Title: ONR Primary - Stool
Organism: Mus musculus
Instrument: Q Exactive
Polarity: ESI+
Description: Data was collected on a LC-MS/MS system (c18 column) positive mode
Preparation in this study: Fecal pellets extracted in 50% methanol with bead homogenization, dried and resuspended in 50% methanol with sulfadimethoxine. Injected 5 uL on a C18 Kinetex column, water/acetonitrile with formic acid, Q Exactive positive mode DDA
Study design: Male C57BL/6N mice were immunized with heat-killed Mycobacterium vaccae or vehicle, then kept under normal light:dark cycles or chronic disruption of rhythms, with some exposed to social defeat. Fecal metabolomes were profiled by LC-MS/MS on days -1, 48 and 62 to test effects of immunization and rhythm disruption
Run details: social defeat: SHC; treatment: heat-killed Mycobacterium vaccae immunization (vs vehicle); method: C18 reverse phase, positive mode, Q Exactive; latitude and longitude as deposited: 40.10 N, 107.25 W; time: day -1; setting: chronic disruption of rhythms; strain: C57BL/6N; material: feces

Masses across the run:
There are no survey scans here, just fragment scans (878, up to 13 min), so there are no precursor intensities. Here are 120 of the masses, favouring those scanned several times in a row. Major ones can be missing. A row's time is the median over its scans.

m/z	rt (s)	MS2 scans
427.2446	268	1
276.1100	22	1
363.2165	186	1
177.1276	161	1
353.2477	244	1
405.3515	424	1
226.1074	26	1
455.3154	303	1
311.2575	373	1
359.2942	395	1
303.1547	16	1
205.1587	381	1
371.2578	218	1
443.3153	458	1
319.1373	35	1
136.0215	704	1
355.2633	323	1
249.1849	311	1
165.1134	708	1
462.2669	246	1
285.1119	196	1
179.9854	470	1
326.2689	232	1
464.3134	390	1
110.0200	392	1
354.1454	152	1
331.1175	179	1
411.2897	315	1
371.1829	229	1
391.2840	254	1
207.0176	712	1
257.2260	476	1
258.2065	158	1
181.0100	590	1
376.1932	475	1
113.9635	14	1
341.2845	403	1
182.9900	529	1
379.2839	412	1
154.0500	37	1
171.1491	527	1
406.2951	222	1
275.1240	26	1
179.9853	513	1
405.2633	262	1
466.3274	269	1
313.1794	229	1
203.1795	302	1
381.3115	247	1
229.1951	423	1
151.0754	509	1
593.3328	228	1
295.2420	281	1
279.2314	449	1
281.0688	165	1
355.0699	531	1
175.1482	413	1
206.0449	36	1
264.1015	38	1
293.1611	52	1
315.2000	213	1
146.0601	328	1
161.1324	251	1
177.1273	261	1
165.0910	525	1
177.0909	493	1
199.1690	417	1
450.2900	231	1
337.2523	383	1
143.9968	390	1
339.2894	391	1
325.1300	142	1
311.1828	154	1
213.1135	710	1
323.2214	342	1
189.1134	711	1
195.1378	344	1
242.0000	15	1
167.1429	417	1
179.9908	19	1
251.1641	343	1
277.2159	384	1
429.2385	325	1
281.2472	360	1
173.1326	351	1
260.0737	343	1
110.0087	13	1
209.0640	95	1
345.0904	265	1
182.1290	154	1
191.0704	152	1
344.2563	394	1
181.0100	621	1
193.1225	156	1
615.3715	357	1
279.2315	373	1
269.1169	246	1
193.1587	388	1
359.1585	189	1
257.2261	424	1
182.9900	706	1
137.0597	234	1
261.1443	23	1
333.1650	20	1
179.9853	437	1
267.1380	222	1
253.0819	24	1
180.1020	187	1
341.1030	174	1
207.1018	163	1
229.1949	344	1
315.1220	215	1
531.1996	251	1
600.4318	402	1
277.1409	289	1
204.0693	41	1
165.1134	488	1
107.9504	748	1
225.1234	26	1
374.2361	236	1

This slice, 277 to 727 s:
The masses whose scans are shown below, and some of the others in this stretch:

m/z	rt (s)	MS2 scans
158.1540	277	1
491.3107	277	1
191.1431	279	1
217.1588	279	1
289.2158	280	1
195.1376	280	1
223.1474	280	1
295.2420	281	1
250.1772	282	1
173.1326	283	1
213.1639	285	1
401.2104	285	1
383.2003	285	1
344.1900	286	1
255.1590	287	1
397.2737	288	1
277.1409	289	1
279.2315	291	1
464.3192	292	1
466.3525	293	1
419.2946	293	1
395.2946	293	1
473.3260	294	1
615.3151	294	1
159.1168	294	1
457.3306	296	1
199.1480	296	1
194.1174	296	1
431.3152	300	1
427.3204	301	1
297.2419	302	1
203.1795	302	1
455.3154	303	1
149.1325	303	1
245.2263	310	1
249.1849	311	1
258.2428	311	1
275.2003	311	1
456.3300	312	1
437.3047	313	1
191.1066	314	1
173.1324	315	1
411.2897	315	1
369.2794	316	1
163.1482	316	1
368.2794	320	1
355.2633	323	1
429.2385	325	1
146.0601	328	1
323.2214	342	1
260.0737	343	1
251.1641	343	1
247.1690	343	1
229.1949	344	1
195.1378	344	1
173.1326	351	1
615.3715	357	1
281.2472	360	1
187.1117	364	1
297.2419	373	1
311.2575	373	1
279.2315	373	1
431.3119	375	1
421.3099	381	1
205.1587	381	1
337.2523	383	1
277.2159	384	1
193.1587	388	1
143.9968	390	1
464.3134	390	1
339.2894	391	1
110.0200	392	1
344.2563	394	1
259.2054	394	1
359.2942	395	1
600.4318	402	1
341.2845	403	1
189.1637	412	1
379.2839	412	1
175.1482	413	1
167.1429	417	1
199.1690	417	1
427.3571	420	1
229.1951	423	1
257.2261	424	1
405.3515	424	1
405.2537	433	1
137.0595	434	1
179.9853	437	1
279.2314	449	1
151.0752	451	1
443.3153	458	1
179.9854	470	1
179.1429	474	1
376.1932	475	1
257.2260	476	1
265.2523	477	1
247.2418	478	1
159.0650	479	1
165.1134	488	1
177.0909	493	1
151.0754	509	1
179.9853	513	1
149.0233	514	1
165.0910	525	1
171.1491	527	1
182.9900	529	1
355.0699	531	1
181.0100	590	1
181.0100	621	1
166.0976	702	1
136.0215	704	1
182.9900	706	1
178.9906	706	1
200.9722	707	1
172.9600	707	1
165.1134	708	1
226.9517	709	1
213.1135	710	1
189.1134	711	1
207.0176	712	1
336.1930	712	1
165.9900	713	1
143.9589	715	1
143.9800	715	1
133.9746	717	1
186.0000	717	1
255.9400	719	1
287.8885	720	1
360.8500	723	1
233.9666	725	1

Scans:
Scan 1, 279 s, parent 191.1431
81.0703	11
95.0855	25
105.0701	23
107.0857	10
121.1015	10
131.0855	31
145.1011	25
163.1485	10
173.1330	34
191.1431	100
Ion formula C13H19O+; adduct and structure open. (p = 1.00).
Annotated peaks:
81.0703 C6H9+
95.0855 C7H11+
105.0701 C8H9+
107.0857 C8H11+
121.1015 C9H13+
131.0855 C10H11+
145.1011 C11H13+
163.1485 C12H19+
173.1330 C13H17+
191.1431 precursor

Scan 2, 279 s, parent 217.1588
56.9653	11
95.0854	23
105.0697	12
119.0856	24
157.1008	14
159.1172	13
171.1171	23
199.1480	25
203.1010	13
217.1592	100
Ion formula C15H21O+; adduct and structure open. (p = 1.00). Likely class: Prenol lipids.
Annotated peaks:
95.0854 C7H11+
105.0697 C8H9+
119.0856 C9H11+
157.1008 C12H13+
159.1172 C12H15+
171.1171 C13H15+
199.1480 C15H19+
217.1592 precursor

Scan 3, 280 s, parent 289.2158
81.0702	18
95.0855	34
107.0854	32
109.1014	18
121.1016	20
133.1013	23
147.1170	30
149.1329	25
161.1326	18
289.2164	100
Ion formula C19H29O2+; adduct and structure open. (p = 1.00).
Annotated peaks:
81.0702 C6H9+
95.0855 C7H11+
107.0854 C8H11+
109.1014 C8H13+
121.1016 C9H13+
133.1013 C10H13+
147.1170 C11H15+
149.1329 C11H17+
161.1326 C12H17+
289.2164 precursor

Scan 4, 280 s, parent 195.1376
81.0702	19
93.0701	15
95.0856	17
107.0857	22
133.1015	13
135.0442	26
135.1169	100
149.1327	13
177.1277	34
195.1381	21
C12H19O2+; most likely C12H18O2 as [M+H]+. No structure assigned. (p = 0.97).
Annotated peaks:
81.0702 C6H9+
93.0701 C7H9+
95.0856 C7H11+
107.0857 C8H11+
133.1015 C10H13+
135.1169 C10H15+
149.1327 C11H17+
177.1277 C12H17O+
195.1381 precursor

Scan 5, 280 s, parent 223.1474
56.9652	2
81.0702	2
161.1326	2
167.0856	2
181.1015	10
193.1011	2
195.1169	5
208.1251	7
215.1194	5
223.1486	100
Tentative composition C17H19+. This scan alone may not settle the call. (p = 0.75).
Annotated peaks:
81.0702 C6H9+
167.0856 C13H11+
181.1015 C14H13+
193.1011 C15H13+
195.1169 C15H15+
208.1251 C16H16+•
223.1486 precursor

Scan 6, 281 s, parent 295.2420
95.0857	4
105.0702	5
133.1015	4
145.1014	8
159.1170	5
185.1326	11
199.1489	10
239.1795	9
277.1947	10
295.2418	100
Losses from the precursor: C4H8 to 239.1795. Low-mass fragments fit 159.1170 C12H15+, 145.1014 C11H13+, 133.1015 C10H13+, 105.0702 C8H9+, 95.0857 C7H11+. No confident formula. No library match.

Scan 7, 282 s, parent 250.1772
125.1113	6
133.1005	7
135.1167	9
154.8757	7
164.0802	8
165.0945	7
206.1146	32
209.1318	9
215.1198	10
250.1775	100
Ion formula C13H25NNaO2+; adduct and structure open. This ion alone may not settle the call. (p = 0.95).
Annotated peaks:
133.1005 C10H13+
135.1167 C10H15+
206.1146 C10H17NNaO2+
250.1775 precursor

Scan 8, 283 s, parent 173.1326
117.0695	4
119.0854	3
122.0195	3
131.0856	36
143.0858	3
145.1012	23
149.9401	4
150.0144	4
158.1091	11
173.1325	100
Ion formula C13H17+; adduct and structure open. (p = 1.00).
Annotated peaks:
117.0695 C9H9+
119.0854 C9H11+
131.0856 C10H11+
143.0858 C11H11+
145.1012 C11H13+
158.1091 C12H14+•
173.1325 precursor

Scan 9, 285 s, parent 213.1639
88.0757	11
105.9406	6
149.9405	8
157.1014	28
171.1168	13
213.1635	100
Ion formula C16H21+; adduct and structure open. (p = 0.97).
Annotated peaks:
157.1014 C12H13+
171.1168 C13H15+
213.1635 precursor

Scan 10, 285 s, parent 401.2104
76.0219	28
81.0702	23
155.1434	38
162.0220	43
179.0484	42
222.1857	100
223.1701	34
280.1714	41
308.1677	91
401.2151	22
C19H33N2O5S+; most likely C19H32N2O5S as [M+H]+. No structure assigned. (p = 0.79). Likely class: Carboxylic acids and derivatives.
Annotated peaks:
76.0219 C2H6NS+
81.0702 C6H9+
155.1434 C10H19O+
162.0220 C5H8NO3S+
222.1857 C14H24NO+
223.1701 C14H23O2+
308.1677 C17H26NO2S+
401.2151 precursor

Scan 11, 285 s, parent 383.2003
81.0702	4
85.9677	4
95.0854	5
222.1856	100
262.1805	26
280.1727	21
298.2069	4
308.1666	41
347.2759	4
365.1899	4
Tentative composition C19H31N2O4S+. This ion alone may not settle the call. (p = 0.88).
Annotated peaks:
81.0702 C6H9+
95.0854 C7H11+
222.1856 C14H24NO+
262.1805 C16H24NO2+
280.1727 C16H26NOS+
365.1899 C19H29N2O3S+

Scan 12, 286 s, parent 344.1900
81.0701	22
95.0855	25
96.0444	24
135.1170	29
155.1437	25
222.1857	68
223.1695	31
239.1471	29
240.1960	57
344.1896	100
C17H30NO4S+; most likely C17H29NO4S as [M+H]+. No structure assigned. (p = 0.76). Likely class: Carboxylic acids and derivatives.
Annotated peaks:
81.0701 C6H9+
95.0855 C7H11+
96.0444 C5H6NO+
135.1170 C10H15+
155.1437 C10H19O+
222.1857 C14H24NO+
223.1695 C14H23O2+
239.1471 C14H23OS+
240.1960 C14H26NO2+
344.1896 precursor

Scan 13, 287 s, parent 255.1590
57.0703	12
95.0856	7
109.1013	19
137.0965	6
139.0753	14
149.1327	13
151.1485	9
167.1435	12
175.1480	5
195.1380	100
C14H23O4+; most likely C14H22O4 as [M+H]+. No structure assigned. (p = 0.91).
Annotated peaks:
57.0703 C4H9+
95.0856 C7H11+
109.1013 C8H13+
137.0965 C9H13O+
139.0753 C8H11O2+
149.1327 C11H17+
151.1485 C11H19+
167.1435 C11H19O+
175.1480 C13H19+
195.1380 C12H19O2+

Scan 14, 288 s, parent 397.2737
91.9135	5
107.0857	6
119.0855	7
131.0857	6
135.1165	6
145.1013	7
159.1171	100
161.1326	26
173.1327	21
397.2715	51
Tentative formulas, best first: C26H37O3+, score 0.86. Under C26H37O3+: assigned ions: 173.1327 C13H17+, 161.1326 C12H17+, 159.1171 C12H15+, 145.1013 C11H13+, 135.1165 C10H15+, 131.0857 C10H11+, 119.0855 C9H11+, 107.0857 C8H11+. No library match.

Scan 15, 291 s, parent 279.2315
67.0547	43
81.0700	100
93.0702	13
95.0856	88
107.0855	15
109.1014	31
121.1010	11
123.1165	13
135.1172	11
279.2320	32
Ion formula C18H31O2+; adduct and structure open. (p = 1.00).
Annotated peaks:
67.0547 C5H7+
81.0700 C6H9+
93.0702 C7H9+
95.0856 C7H11+
107.0855 C8H11+
109.1014 C8H13+
121.1010 C9H13+
123.1165 C9H15+
135.1172 C10H15+
279.2320 precursor

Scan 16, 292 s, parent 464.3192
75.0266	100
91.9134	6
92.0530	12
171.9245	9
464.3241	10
Ion formula C27H46NO3S+; adduct and structure open. This ion alone may not settle the call. (p = 0.91).
Annotated peaks:
75.0266 C3H7S+
92.0530 C3H10NS+
464.3241 precursor

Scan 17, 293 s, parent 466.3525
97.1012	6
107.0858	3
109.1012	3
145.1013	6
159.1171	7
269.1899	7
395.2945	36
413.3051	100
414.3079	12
C27H48NO5+; most likely C27H44O5 as [M+NH4]+. No structure assigned. (p = 0.92).
Possible structures for C27H44O5 [M+NH4]+ (probability):
7beta,12alpha-Dihydroxy-3-oxo-5beta-cholestan-26-oic acid, CC(CCCC(C)C1CCC2C3C(O)CC4CC(=O)CCC4(C)C3CC(O)C12C)C(=O)O (14%)
not listed (86%)
Annotated peaks:
97.1012 C7H13+
145.1013 C11H13+
159.1171 C12H15+
395.2945 C27H39O2+
413.3051 C27H41O3+

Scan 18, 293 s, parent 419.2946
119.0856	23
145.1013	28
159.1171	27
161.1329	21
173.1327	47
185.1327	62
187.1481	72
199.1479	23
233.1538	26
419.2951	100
Ion formula C29H39O2+; adduct and structure open. (p = 0.91).
Annotated peaks:
119.0856 C9H11+
145.1013 C11H13+
159.1171 C12H15+
161.1329 C12H17+
173.1327 C13H17+
185.1327 C14H17+
187.1481 C14H19+
199.1479 C15H19+
233.1538 C15H21O2+
419.2951 precursor

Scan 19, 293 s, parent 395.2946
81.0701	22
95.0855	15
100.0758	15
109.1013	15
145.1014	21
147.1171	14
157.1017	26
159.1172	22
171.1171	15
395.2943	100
Ion formula C27H39O2+; adduct and structure open. (p = 0.95).
Annotated peaks:
81.0701 C6H9+
95.0855 C7H11+
109.1013 C8H13+
145.1014 C11H13+
147.1171 C11H15+
157.1017 C12H13+
159.1172 C12H15+
171.1171 C13H15+
395.2943 precursor

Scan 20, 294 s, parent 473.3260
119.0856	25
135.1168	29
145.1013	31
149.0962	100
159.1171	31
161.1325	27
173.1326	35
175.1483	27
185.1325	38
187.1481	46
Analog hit: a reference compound | C=C(C)C1CCC2(C(=O)O)CCC3(C)C(CCC4C5(C)CCC(=O)C(C)(C)C5C(O)CC43C)C12 | [M+H]+ | delta +1.9793 | +O -CH2. That gives C29H44O5 ([M+H]+). The formula is firmer than the structure.
Annotated peaks:
119.0856 C9H11+
135.1168 C10H15+
145.1013 C11H13+
149.0962 C10H13O+
159.1171 C12H15+
161.1325 C12H17+
173.1326 C13H17+
175.1483 C13H19+
185.1325 C14H17+
187.1481 C14H19+

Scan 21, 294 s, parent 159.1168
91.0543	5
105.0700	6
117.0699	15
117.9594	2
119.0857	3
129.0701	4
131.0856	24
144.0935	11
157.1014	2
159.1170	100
Ion formula C12H15+; adduct and structure open. May be an in-source fragment. (p = 1.00).
Annotated peaks:
91.0543 C7H7+
105.0700 C8H9+
117.0699 C9H9+
119.0857 C9H11+
129.0701 C10H9+
131.0856 C10H11+
144.0935 C11H12+•
159.1170 precursor

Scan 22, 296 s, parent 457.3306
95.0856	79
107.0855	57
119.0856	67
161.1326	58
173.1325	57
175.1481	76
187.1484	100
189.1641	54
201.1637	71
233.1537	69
Ion formula C29H45O4+; adduct and structure open. (p = 1.00).
Annotated peaks:
95.0856 C7H11+
107.0855 C8H11+
119.0856 C9H11+
161.1326 C12H17+
173.1325 C13H17+
175.1481 C13H19+
187.1484 C14H19+
189.1641 C14H21+
201.1637 C15H21+
233.1537 C15H21O2+

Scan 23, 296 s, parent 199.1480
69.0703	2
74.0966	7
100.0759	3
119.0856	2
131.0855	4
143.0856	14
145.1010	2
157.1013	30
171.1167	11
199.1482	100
Ion formula C15H19+; adduct and structure open. (p = 1.00).
Annotated peaks:
69.0703 C5H9+
119.0856 C9H11+
131.0855 C10H11+
143.0856 C11H11+
145.1010 C11H13+
157.1013 C12H13+
171.1167 C13H15+
199.1482 precursor

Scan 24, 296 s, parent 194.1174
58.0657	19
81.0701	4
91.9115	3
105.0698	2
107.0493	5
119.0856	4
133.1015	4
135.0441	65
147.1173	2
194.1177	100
Ion formula C11H16NO2+; adduct and structure open. (p = 1.00).
Annotated peaks:
58.0657 C3H8N+
81.0701 C6H9+
107.0493 C7H7O+
119.0856 C9H11+
133.1015 C10H13+
135.0441 C8H7O2+
194.1177 precursor

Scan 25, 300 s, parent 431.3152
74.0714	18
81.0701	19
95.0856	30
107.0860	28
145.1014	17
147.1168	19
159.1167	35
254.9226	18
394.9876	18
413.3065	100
Ion formula C27H43O4+; adduct and structure open. (p = 0.97).
Annotated peaks:
81.0701 C6H9+
95.0856 C7H11+
107.0860 C8H11+
145.1014 C11H13+
147.1168 C11H15+
159.1167 C12H15+
413.3065 C27H41O3+

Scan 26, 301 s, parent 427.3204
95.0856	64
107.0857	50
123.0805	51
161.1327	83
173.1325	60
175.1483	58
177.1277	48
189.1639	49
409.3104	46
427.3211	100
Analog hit: enoxolone | CC1(C(=O)O)CCC2(C)CCC3(C)C(=CC(=O)C4C5(C)CCC(O)C(C)(C)C5CCC43C)C2C1 | [M+H-H2O]+ | delta -26.0157 | -C2H2. That gives C28H43O3+. Treat the relationship as a lead only.
Annotated peaks:
95.0856 C7H11+
107.0857 C8H11+
123.0805 C8H11O+
161.1327 C12H17+
173.1325 C13H17+
175.1483 C13H19+
189.1639 C14H21+
409.3104 C28H41O2+
427.3211 precursor

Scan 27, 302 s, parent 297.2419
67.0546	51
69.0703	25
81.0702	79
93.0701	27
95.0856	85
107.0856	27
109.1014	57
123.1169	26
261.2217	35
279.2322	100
Ion formula C18H33O3+; adduct and structure open. (p = 1.00).
Annotated peaks:
67.0546 C5H7+
69.0703 C5H9+
81.0702 C6H9+
93.0701 C7H9+
95.0856 C7H11+
107.0856 C8H11+
109.1014 C8H13+
123.1169 C9H15+
261.2217 C18H29O+
279.2322 C18H31O2+

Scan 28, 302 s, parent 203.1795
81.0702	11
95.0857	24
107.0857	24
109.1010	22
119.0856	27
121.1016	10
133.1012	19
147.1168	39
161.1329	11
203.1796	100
Ion formula C15H23+; adduct and structure open. (p = 1.00).
Annotated peaks:
81.0702 C6H9+
95.0857 C7H11+
107.0857 C8H11+
109.1010 C8H13+
119.0856 C9H11+
121.1016 C9H13+
133.1012 C10H13+
147.1168 C11H15+
161.1329 C12H17+
203.1796 precursor

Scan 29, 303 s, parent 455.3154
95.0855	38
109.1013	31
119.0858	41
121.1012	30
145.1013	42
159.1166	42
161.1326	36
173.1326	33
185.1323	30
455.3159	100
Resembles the [M+H-H2O]+ spectrum of Asiatic Acid (CC1CCC2(C(=O)O)CCC3(C)C(=CCC4C5(C)CC(O)C(O)C(C)(CO)C5CCC43C)C2C1C, m/z 471.3469); the precursor differs by -CH4. That gives C29H43O4+. Treat the relationship as a lead only.
Annotated peaks:
95.0855 C7H11+
109.1013 C8H13+
119.0858 C9H11+
121.1012 C9H13+
145.1013 C11H13+
159.1166 C12H15+
161.1326 C12H17+
173.1326 C13H17+
185.1323 C14H17+
455.3159 precursor

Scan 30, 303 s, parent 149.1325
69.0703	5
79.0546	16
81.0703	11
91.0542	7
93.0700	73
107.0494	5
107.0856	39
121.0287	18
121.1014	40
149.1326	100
Ion formula C11H17+; adduct and structure open. (p = 1.00).
Annotated peaks:
69.0703 C5H9+
79.0546 C6H7+
81.0703 C6H9+
91.0542 C7H7+
93.0700 C7H9+
107.0856 C8H11+
121.1014 C9H13+
149.1326 precursor

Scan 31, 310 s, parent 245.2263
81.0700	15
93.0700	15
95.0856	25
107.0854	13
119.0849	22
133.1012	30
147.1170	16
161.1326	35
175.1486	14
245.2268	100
Ion formula C18H29+; adduct and structure open. (p = 1.00).
Annotated peaks:
81.0700 C6H9+
93.0700 C7H9+
95.0856 C7H11+
107.0854 C8H11+
119.0849 C9H11+
133.1012 C10H13+
147.1170 C11H15+
161.1326 C12H17+
175.1486 C13H19+
245.2268 precursor

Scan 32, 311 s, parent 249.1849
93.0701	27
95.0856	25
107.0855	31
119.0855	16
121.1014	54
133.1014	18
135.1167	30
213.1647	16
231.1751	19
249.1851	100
Ion formula C16H25O2+; adduct and structure open. (p = 1.00).
Annotated peaks:
93.0701 C7H9+
95.0856 C7H11+
107.0855 C8H11+
119.0855 C9H11+
121.1014 C9H13+
133.1014 C10H13+
135.1167 C10H15+
213.1647 C16H21+
231.1751 C16H23O+
249.1851 precursor

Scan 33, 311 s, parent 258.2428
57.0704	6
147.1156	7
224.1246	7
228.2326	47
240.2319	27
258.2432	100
Ion formula C15H32NO2+; adduct and structure open. (p = 0.99).
Possible structures for C15H31NO2 [M+H]+ (probability):
tradecamide, CN(C)C(=O)CCCCCCCCCCCCO (23%)
12-(propylamino)dodecanoic acid, CCCNCCCCCCCCCCCC(=O)O (4%)
not listed (73%)
Annotated peaks:
57.0704 C4H9+
228.2326 C14H30NO+
240.2319 C15H30NO+
258.2432 precursor

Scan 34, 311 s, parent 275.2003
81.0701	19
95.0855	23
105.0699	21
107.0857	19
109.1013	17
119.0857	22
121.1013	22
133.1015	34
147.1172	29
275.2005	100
Ion formula C18H27O2+; adduct and structure open. (p = 1.00). Likely class: Fatty Acyls.
Annotated peaks:
81.0701 C6H9+
95.0855 C7H11+
105.0699 C8H9+
107.0857 C8H11+
109.1013 C8H13+
119.0857 C9H11+
121.1013 C9H13+
133.1015 C10H13+
147.1172 C11H15+
275.2005 precursor

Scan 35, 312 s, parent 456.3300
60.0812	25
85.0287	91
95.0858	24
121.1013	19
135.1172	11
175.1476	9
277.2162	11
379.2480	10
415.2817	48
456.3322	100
Fragments are those of a acylcarnitine. Mass fits CAR 18:2;O2, C25H45NO6, as [M+H]+.
Annotated peaks:
60.0812 C3H10N+
85.0287 C4H5O2+
95.0858 C7H11+
121.1013 C9H13+
135.1172 C10H15+
175.1476 C13H19+
277.2162 C18H29O2+
379.2480 C22H35O5+
456.3322 precursor

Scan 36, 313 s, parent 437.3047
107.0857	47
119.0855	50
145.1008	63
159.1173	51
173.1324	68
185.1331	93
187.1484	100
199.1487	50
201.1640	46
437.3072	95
Ion formula C29H41O3+; adduct and structure open. (p = 1.00).
Annotated peaks:
107.0857 C8H11+
119.0855 C9H11+
145.1008 C11H13+
159.1173 C12H15+
173.1324 C13H17+
185.1331 C14H17+
187.1484 C14H19+
199.1487 C15H19+
201.1640 C15H21+
437.3072 precursor

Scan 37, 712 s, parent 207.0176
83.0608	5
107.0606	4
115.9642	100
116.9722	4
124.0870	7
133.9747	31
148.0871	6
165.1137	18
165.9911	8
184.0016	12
No confident formula. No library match.

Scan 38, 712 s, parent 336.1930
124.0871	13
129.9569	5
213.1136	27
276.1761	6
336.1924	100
C18H22N7+; most likely C18H21N7 as [M+H]+. No structure assigned. (p = 0.81).
Possible structures for C18H21N7 [M+H]+ (probability):
CC1=CC(C)=NC2N=C(CCc3nc(-c4cccnc4)cn3C)NN12 (9%)
Cc1cc(NCCCc2nn3c(C)cc(C)nc3c2C#N)nc(C)n1 (6%)
not listed (85%)
Annotated peaks:
124.0871 C6H10N3+
213.1136 C12H13N4+
336.1924 precursor

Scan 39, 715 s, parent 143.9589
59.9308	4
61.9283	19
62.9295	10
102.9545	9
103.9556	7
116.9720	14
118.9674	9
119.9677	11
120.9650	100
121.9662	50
Reads as inorganic or metal-containing ion. (p = 0.80)

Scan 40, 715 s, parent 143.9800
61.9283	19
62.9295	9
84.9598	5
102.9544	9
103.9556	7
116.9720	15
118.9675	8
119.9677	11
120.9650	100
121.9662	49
Reads as inorganic or metal-containing ion. (p = 0.80)

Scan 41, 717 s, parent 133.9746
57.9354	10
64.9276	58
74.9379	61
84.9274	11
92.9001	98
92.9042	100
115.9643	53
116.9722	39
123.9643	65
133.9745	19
Reads as inorganic or metal-containing ion. (p = 0.80)

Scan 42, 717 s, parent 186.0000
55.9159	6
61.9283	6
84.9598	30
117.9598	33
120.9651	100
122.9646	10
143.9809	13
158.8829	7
Reads as inorganic or metal-containing ion. (p = 0.65)

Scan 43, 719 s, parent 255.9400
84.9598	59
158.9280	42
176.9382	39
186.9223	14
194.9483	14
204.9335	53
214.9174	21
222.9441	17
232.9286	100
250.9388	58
Reads as inorganic or metal-containing ion. (p = 0.80)

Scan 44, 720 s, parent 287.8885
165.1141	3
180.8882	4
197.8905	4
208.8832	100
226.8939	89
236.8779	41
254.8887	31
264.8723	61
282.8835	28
Reads as inorganic or metal-containing ion. (p = 0.80)

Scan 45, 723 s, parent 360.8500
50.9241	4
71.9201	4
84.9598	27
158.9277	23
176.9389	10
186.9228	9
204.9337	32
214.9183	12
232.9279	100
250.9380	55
Reads as inorganic or metal-containing ion. (p = 0.80)

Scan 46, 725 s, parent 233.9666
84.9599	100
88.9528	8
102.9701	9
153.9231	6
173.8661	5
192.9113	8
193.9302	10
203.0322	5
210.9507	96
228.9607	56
Reads as inorganic or metal-containing ion. (p = 0.80)

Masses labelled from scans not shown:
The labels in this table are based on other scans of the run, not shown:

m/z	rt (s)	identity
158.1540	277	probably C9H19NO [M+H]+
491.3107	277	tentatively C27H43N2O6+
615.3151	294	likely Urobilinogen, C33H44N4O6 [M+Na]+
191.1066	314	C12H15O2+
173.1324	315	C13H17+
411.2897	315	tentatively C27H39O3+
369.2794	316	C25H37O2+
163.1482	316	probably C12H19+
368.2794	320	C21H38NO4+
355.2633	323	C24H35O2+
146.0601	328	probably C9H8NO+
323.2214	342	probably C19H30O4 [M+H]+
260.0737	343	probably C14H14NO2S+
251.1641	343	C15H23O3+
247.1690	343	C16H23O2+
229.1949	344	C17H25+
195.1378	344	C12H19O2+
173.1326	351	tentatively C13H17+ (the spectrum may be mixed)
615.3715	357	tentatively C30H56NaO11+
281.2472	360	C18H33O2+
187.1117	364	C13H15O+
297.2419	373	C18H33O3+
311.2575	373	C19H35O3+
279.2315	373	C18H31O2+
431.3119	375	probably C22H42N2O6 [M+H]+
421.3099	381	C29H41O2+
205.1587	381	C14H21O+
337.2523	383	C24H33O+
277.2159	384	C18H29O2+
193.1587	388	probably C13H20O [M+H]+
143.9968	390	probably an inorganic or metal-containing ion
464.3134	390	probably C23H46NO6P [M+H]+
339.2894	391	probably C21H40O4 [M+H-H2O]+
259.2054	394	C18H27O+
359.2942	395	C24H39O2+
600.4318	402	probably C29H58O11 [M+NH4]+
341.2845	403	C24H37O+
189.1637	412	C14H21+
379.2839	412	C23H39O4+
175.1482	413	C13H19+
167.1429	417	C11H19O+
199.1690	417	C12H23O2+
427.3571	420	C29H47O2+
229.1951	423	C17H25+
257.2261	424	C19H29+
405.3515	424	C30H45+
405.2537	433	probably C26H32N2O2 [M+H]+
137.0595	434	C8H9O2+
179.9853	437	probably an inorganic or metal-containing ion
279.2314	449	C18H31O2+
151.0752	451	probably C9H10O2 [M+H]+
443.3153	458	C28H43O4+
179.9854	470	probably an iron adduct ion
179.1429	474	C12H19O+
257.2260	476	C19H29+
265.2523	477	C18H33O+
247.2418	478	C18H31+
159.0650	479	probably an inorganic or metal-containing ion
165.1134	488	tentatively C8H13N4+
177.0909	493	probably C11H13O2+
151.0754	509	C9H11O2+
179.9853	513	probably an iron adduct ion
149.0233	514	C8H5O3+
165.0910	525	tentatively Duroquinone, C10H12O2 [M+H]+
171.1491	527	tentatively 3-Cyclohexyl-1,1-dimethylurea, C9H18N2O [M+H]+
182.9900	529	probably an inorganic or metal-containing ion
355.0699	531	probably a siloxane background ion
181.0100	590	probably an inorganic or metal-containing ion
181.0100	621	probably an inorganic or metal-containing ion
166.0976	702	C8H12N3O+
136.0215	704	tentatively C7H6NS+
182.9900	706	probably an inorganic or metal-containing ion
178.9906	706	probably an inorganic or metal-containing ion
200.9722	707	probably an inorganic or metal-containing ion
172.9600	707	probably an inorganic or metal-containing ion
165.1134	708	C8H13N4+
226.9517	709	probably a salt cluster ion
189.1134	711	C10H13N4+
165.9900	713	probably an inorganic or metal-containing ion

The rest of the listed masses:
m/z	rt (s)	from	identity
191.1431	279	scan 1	C13H19O+
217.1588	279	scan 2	C15H21O+
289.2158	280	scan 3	C19H29O2+
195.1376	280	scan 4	probably C12H18O2 [M+H]+
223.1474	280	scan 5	tentatively C17H19+
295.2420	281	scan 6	unassigned
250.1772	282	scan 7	probably C13H25NNaO2+
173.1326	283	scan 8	C13H17+
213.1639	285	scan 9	C16H21+
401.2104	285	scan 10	probably C19H32N2O5S [M+H]+
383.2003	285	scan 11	tentatively C19H31N2O4S+
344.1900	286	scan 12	probably C17H29NO4S [M+H]+
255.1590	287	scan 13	probably C14H22O4 [M+H]+
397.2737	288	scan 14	unassigned
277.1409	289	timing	probably [M+Na]+ of the molecule that gives 255.1590 (C14H22O4)
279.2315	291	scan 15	C18H31O2+
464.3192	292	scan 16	probably C27H46NO3S+
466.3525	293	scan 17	probably C27H44O5 [M+NH4]+
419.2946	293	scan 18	C29H39O2+
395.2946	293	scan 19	C27H39O2+
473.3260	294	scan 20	probably C29H44O5 [M+H]+
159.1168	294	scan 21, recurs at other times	C12H15+ (perhaps background, or a peak's tail)
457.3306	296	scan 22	C29H45O4+
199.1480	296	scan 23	C15H19+
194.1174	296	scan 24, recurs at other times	C11H16NO2+ (perhaps background, or a peak's tail)
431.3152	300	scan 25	C27H43O4+
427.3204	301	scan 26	C28H43O3+
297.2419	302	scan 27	C18H33O3+
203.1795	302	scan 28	C15H23+
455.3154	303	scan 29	C29H43O4+
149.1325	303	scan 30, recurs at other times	C11H17+ (perhaps background, or a peak's tail)
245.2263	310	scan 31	C18H29+
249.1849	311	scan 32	C16H25O2+
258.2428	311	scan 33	C15H32NO2+
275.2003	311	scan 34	C18H27O2+
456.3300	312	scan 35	CAR 18:2;O2, C25H45NO6 [M+H]+
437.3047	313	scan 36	C29H41O3+
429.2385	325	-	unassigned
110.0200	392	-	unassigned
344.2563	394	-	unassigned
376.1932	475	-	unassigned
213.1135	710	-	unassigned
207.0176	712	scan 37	unassigned
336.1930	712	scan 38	probably C18H21N7 [M+H]+
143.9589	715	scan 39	probably an inorganic or metal-containing ion
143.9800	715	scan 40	probably an inorganic or metal-containing ion
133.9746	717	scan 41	probably an inorganic or metal-containing ion
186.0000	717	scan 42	probably an inorganic or metal-containing ion
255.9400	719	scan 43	probably an inorganic or metal-containing ion
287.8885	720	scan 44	probably an inorganic or metal-containing ion
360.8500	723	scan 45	probably an inorganic or metal-containing ion
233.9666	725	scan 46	probably an inorganic or metal-containing ion

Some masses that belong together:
- At 287 s, 2 masses probably come from one molecule, C14H22O4: 255.1590 [M+H]+ and 277.1409 [M+Na]+.